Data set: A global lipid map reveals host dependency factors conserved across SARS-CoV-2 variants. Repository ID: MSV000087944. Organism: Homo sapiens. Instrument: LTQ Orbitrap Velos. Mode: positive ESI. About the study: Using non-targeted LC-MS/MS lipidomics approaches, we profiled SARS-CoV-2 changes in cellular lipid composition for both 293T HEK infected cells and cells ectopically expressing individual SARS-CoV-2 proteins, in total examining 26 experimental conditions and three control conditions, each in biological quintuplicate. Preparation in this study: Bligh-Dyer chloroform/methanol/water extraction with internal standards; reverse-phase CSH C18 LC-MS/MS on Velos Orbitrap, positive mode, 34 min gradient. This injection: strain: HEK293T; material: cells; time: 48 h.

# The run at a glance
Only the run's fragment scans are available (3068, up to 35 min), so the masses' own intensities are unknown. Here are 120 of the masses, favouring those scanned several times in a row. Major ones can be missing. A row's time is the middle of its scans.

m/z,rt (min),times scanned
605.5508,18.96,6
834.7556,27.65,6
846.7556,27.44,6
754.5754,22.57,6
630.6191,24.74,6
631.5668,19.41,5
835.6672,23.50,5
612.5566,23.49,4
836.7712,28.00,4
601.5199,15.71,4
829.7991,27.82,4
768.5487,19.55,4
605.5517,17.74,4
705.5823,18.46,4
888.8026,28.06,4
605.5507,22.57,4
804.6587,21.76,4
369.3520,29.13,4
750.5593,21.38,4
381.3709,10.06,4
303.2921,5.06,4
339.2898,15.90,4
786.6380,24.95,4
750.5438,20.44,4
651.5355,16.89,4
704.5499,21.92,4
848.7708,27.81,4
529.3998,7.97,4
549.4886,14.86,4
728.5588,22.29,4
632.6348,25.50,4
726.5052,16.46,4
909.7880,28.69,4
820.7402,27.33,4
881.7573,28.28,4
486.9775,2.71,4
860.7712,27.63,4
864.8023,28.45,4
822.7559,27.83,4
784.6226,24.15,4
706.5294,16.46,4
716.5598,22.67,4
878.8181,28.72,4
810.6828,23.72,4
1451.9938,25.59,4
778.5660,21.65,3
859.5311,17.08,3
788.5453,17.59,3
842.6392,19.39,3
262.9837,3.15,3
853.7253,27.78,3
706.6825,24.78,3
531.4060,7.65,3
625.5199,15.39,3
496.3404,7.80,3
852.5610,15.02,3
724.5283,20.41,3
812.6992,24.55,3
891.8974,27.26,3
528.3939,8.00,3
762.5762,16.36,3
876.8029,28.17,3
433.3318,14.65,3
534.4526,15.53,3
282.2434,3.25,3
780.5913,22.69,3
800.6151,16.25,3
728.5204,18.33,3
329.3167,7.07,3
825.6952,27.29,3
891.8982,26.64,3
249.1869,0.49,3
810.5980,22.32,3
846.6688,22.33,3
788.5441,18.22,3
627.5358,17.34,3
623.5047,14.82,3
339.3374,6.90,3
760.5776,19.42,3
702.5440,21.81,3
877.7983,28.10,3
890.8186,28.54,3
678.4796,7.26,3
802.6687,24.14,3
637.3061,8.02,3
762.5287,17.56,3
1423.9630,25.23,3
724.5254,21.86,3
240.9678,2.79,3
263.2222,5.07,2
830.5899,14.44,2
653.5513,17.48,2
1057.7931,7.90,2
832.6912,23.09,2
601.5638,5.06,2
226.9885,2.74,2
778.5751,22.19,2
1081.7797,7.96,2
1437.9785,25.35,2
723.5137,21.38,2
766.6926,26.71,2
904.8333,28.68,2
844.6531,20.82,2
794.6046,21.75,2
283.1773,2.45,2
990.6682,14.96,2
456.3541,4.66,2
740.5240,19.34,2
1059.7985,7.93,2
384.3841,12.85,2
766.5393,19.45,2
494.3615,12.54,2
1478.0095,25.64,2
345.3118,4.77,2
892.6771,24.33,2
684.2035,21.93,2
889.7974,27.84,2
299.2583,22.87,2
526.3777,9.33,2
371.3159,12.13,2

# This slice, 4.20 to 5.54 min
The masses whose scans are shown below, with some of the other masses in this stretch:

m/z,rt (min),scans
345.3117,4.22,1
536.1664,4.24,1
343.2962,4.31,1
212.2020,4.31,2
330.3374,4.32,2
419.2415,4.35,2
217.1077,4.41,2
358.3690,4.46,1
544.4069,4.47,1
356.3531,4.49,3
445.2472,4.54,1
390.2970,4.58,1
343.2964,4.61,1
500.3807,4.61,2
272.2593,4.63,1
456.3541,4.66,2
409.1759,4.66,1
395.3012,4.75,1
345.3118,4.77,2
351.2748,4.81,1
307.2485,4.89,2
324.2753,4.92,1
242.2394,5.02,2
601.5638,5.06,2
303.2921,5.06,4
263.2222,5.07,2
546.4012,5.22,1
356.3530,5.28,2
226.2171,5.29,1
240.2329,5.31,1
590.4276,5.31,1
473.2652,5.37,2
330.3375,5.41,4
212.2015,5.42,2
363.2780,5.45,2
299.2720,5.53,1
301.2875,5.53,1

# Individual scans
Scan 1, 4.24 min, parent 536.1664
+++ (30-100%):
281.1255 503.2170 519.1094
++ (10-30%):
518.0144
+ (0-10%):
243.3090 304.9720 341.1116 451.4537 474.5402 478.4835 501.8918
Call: Likely siloxane background ion. A better scan would help confirm this.

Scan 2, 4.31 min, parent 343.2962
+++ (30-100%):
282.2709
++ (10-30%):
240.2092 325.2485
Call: Ion formula probably C19H39N2O3+. Some main peaks are unassigned, so the spectrum may be mixed.

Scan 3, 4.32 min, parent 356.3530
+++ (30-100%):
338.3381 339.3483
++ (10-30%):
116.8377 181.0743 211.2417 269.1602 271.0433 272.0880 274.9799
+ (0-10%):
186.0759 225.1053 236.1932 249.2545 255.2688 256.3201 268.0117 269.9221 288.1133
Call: Ion formula probably C22H46NO2+.

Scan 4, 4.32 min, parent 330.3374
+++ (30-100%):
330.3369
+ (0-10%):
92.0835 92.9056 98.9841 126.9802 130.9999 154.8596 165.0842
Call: Ion formula probably C20H44NO2+.

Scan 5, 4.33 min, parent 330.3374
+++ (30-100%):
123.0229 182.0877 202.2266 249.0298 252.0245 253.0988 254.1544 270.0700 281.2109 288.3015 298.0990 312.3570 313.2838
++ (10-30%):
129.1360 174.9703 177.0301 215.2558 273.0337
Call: Ion formula probably C20H44NO2+. Some main peaks are unassigned, so the spectrum may be mixed.

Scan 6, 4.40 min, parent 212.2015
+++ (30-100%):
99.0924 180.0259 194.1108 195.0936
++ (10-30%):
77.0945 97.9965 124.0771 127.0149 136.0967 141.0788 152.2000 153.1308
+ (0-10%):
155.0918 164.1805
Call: Ion formula probably C13H26NO+. A better scan would help confirm this. Some main peaks are unassigned, so the spectrum may be mixed.

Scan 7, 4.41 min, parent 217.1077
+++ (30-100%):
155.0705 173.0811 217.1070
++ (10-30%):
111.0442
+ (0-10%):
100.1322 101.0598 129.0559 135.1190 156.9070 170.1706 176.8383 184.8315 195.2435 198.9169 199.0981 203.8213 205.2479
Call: Candidate ion formulas, none certain: C10H17O5+ 0.68. The first would be C10H16O5 as [M+H]+. Under C10H17O5+: fragments: 173.0811 C8H13O4+, 155.0705 C8H11O3+, 111.0442 C6H7O2+, 101.0598 C5H9O2+.

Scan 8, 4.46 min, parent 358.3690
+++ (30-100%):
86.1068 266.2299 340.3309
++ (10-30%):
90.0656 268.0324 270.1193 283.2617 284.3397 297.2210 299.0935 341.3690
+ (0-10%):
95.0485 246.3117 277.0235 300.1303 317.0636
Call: Ion formula probably C22H48NO2+. A better scan would help confirm this. Some main peaks are unassigned, so the spectrum may be mixed.

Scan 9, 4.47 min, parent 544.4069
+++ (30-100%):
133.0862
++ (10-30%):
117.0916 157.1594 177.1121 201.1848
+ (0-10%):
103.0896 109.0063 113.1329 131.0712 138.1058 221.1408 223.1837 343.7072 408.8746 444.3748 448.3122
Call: Tentatively CCCCCCCCOCCOCCOCCOCCOCCOCCOCCOCCOCCO (C26H54O10, [M+NH4]+). Class: Organooxygen compounds.
Assigned peaks: 201.1848 C12H25O2+; 177.1121 C8H17O4+; 157.1594 C10H21O+; 133.0862 C6H13O3+; 131.0712 C6H11O3+; 117.0916 C6H13O2+; 113.1329 C8H17+
Possible structures for C26H54O10 [M+NH4]+ (probability): CCCCCCCCOCCOCCOCCOCCOCCOCCOCCOCCOCCO, p=54%; CCCCC(CC)COCCOCCOCCOCCOCCOCCOCCOCCOCCO, p=6%; none of these, p=40%

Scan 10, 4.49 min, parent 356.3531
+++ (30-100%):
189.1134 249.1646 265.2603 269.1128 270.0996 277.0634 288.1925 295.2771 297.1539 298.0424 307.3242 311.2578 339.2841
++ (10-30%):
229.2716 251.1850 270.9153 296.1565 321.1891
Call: Ion formula probably C22H46NO2+. Some main peaks are unassigned, so the spectrum may be mixed.

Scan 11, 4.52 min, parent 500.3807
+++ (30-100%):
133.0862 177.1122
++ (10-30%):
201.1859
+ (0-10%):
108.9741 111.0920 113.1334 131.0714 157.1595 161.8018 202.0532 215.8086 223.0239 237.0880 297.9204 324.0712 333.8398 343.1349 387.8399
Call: Tentatively CCCCCCCCOCCOCCOCCOCCOCCOCCOCCOCCO (C24H50O9, [M+NH4]+). A better scan would help confirm this.
Assigned peaks: 201.1859 C12H25O2+; 177.1122 C8H17O4+; 157.1595 C10H21O+; 133.0862 C6H13O3+; 131.0714 C6H11O3+; 113.1334 C8H17+
Possible structures for C24H50O9 [M+NH4]+ (probability): CCCCCCCCOCCOCCOCCOCCOCCOCCOCCOCCO, p=55%; CCCCCCCCC(O)COCCOCCOCCOCCOCCOCCOCCO, p=3%; none of these, p=42%

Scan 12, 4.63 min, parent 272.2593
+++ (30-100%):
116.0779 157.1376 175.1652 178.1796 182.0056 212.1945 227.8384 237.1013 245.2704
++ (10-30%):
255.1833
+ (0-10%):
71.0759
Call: Composition C16H34NO2+; not identified further. A better scan would help confirm this. Some main peaks are unassigned, so the spectrum may be mixed.

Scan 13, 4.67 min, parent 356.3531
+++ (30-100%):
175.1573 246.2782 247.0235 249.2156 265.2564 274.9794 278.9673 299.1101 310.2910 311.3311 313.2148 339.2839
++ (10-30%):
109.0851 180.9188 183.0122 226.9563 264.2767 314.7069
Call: Ion formula probably C22H46NO2+. Some main peaks are unassigned, so the spectrum may be mixed.

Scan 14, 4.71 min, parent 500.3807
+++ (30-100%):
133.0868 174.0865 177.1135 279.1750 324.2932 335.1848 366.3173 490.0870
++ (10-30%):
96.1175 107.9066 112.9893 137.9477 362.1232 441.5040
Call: Composition C24H54NO9+; not identified further. A better scan would help confirm this.

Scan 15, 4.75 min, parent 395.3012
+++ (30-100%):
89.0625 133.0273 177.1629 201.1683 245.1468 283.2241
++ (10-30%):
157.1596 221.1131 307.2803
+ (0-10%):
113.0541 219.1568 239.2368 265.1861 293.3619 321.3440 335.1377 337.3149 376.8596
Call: Composition C20H43O7+; not identified further. A better scan would help confirm this.

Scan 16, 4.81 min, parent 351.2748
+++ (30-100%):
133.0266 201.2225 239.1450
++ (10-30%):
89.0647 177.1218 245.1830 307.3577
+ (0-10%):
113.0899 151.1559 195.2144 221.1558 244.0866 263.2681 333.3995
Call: Ion formula probably C18H39O6+. Some main peaks are unassigned, so the spectrum may be mixed.

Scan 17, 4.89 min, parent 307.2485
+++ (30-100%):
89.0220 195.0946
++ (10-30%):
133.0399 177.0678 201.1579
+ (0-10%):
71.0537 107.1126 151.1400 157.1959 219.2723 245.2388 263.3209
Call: Composition C16H35O5+; not identified further. A better scan would help confirm this. Some main peaks are unassigned, so the spectrum may be mixed.

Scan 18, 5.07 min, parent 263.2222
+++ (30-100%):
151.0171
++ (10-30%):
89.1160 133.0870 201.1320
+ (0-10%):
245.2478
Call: Composition C14H31O4+; not identified further. A better scan would help confirm this. Some main peaks are unassigned, so the spectrum may be mixed.

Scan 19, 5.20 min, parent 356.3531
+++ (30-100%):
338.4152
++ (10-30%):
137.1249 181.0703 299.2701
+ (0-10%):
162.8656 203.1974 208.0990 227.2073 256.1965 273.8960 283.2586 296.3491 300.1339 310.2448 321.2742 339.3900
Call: Ion formula probably C22H46NO2+. Some main peaks are unassigned, so the spectrum may be mixed.

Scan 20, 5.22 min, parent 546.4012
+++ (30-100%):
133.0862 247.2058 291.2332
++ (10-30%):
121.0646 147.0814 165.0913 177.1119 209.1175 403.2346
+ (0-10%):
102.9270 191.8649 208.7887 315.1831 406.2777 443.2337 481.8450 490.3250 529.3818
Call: [M+NH4]+ of C29H52O8; a weak lead is CCCCCCCCCc1ccc(OCCOCCOCCOCCOCCOCCOCCO)cc1 or something close to it.
Assigned peaks: 403.2346 C20H35O8+; 291.2332 C19H31O2+; 247.2058 C17H27O+; 209.1175 C12H17O3+; 165.0913 C10H13O2+; 147.0814 C10H11O+; 121.0646 C8H9O+
Possible structures for C29H52O8 [M+NH4]+ (probability): CCCCCCCCCc1ccc(OCCOCCOCCOCCOCCOCCOCCO)cc1, p=21%; CCCCCCC(C)(C)c1ccc(OCCOCCOCCOCCOCCOCCOCCO)cc1, p=17%; none of these, p=62%

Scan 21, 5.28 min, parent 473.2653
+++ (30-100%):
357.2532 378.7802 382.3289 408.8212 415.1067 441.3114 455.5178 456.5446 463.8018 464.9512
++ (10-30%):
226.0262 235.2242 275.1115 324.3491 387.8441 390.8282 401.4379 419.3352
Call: Ion formula probably C26H37N2O6+. A better scan would help confirm this. Some main peaks are unassigned, so the spectrum may be mixed.

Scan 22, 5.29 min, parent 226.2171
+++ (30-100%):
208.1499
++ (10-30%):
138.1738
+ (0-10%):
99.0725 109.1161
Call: Ion formula probably C14H28NO+. A better scan would help confirm this. Some main peaks are unassigned, so the spectrum may be mixed.

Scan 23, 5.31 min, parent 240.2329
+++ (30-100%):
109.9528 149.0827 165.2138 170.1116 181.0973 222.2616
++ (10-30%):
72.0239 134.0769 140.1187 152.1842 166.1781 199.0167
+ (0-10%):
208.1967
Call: Ion formula probably C15H30NO+. A better scan would help confirm this. Some main peaks are unassigned, so the spectrum may be mixed.

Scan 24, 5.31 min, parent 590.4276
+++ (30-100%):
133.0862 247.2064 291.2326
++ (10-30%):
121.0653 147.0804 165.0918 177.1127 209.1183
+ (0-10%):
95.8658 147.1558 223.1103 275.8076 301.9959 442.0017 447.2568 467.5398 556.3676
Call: [M+NH4]+ of C31H56O9; a weak lead is CCCCCCCCCc1ccc(OCCOCCOCCOCCOCCOCCOCCOCCO)cc1 or something close to it.
Assigned peaks: 291.2326 C19H31O2+; 247.2064 C17H27O+; 209.1183 C12H17O3+; 165.0918 C10H13O2+; 147.0804 C10H11O+; 121.0653 C8H9O+
Possible structures for C31H56O9 [M+NH4]+ (probability): CCCCCCCCCc1ccc(OCCOCCOCCOCCOCCOCCOCCOCCO)cc1, p=29%; CCC(C)CCC(CC)c1ccc(OCCOCCOCCOCCOCCOCCOCCOCCO)cc1, p=4%; CCCCCCC(C)(C)c1ccc(OCCOCCOCCOCCOCCOCCOCCOCCO)cc1, p=4%; CCCCC(CCCC)c1ccc(OCCOCCOCCOCCOCCOCCOCCOCCO)cc1, p=3%; none of these, p=60%

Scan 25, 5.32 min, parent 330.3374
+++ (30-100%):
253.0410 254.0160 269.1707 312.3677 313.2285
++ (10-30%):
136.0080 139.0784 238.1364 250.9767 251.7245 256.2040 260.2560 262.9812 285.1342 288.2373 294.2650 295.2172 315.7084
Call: Ion formula probably C20H44NO2+. A better scan would help confirm this. Some main peaks are unassigned, so the spectrum may be mixed.

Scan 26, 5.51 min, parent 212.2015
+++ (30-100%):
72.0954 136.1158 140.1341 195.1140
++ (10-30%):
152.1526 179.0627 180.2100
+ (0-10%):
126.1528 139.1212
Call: Ion formula probably C13H26NO+. A better scan would help confirm this. Some main peaks are unassigned, so the spectrum may be mixed.

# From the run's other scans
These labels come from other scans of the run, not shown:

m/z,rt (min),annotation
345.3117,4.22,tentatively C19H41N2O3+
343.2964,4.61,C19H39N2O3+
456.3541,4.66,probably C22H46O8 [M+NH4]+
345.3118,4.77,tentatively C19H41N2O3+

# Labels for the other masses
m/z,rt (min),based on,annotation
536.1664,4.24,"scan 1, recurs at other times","probably a siloxane background ion (perhaps background, or a peak's tail)"
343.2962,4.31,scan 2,tentatively C19H39N2O3+ (the spectrum may be mixed)
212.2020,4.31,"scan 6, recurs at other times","tentatively C13H26NO+ (the spectrum may be mixed) (perhaps background, or a peak's tail)"
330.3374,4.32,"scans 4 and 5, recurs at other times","tentatively C20H44NO2+ (perhaps background, or a peak's tail)"
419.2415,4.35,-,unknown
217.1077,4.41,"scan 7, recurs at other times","unknown (perhaps background, or a peak's tail)"
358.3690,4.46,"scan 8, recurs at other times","tentatively C22H48NO2+ (the spectrum may be mixed) (perhaps background, or a peak's tail)"
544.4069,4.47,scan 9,"tentatively CCCCCCCCOCCOCCOCCOCCOCCOCCOCCOCCOCCO, C26H54O10 [M+NH4]+, usually a lab contaminant"
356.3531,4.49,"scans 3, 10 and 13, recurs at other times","tentatively C22H46NO2+ (perhaps background, or a peak's tail)"
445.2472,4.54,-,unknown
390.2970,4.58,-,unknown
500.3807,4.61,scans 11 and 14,"tentatively CCCCCCCCOCCOCCOCCOCCOCCOCCOCCOCCO, C24H50O9 [M+NH4]+, usually a lab contaminant"
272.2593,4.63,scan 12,probably C16H34NO2+ (the spectrum may be mixed)
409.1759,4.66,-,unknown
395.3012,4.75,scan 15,probably C20H43O7+
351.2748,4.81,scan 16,tentatively C18H39O6+ (the spectrum may be mixed)
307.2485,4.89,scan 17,probably C16H35O5+ (the spectrum may be mixed)
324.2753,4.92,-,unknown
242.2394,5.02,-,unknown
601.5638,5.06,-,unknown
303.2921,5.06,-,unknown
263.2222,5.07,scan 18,probably C14H31O4+ (the spectrum may be mixed)
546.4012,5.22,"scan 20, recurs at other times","tentatively CCCCCCCCCc1ccc(OCCOCCOCCOCCOCCOCCOCCO)cc1 or an isomer, C29H52O8 [M+NH4]+, usually a lab contaminant (perhaps background, or a peak's tail)"
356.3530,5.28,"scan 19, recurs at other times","tentatively C22H46NO2+ (the spectrum may be mixed) (perhaps background, or a peak's tail)"
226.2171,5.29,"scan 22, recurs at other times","tentatively C14H28NO+ (the spectrum may be mixed) (perhaps background, or a peak's tail)"
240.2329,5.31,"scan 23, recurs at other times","tentatively C15H30NO+ (the spectrum may be mixed) (perhaps background, or a peak's tail)"
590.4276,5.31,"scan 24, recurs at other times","tentatively CCCCCCCCCc1ccc(OCCOCCOCCOCCOCCOCCOCCOCCO)cc1 or an isomer, C31H56O9 [M+NH4]+, usually a lab contaminant (perhaps background, or a peak's tail)"
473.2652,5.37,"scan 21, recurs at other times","tentatively C26H37N2O6+ (the spectrum may be mixed) (perhaps background, or a peak's tail)"
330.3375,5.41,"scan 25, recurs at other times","tentatively C20H44NO2+ (the spectrum may be mixed) (perhaps background, or a peak's tail)"
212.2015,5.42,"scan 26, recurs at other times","tentatively C13H26NO+ (the spectrum may be mixed) (perhaps background, or a peak's tail)"
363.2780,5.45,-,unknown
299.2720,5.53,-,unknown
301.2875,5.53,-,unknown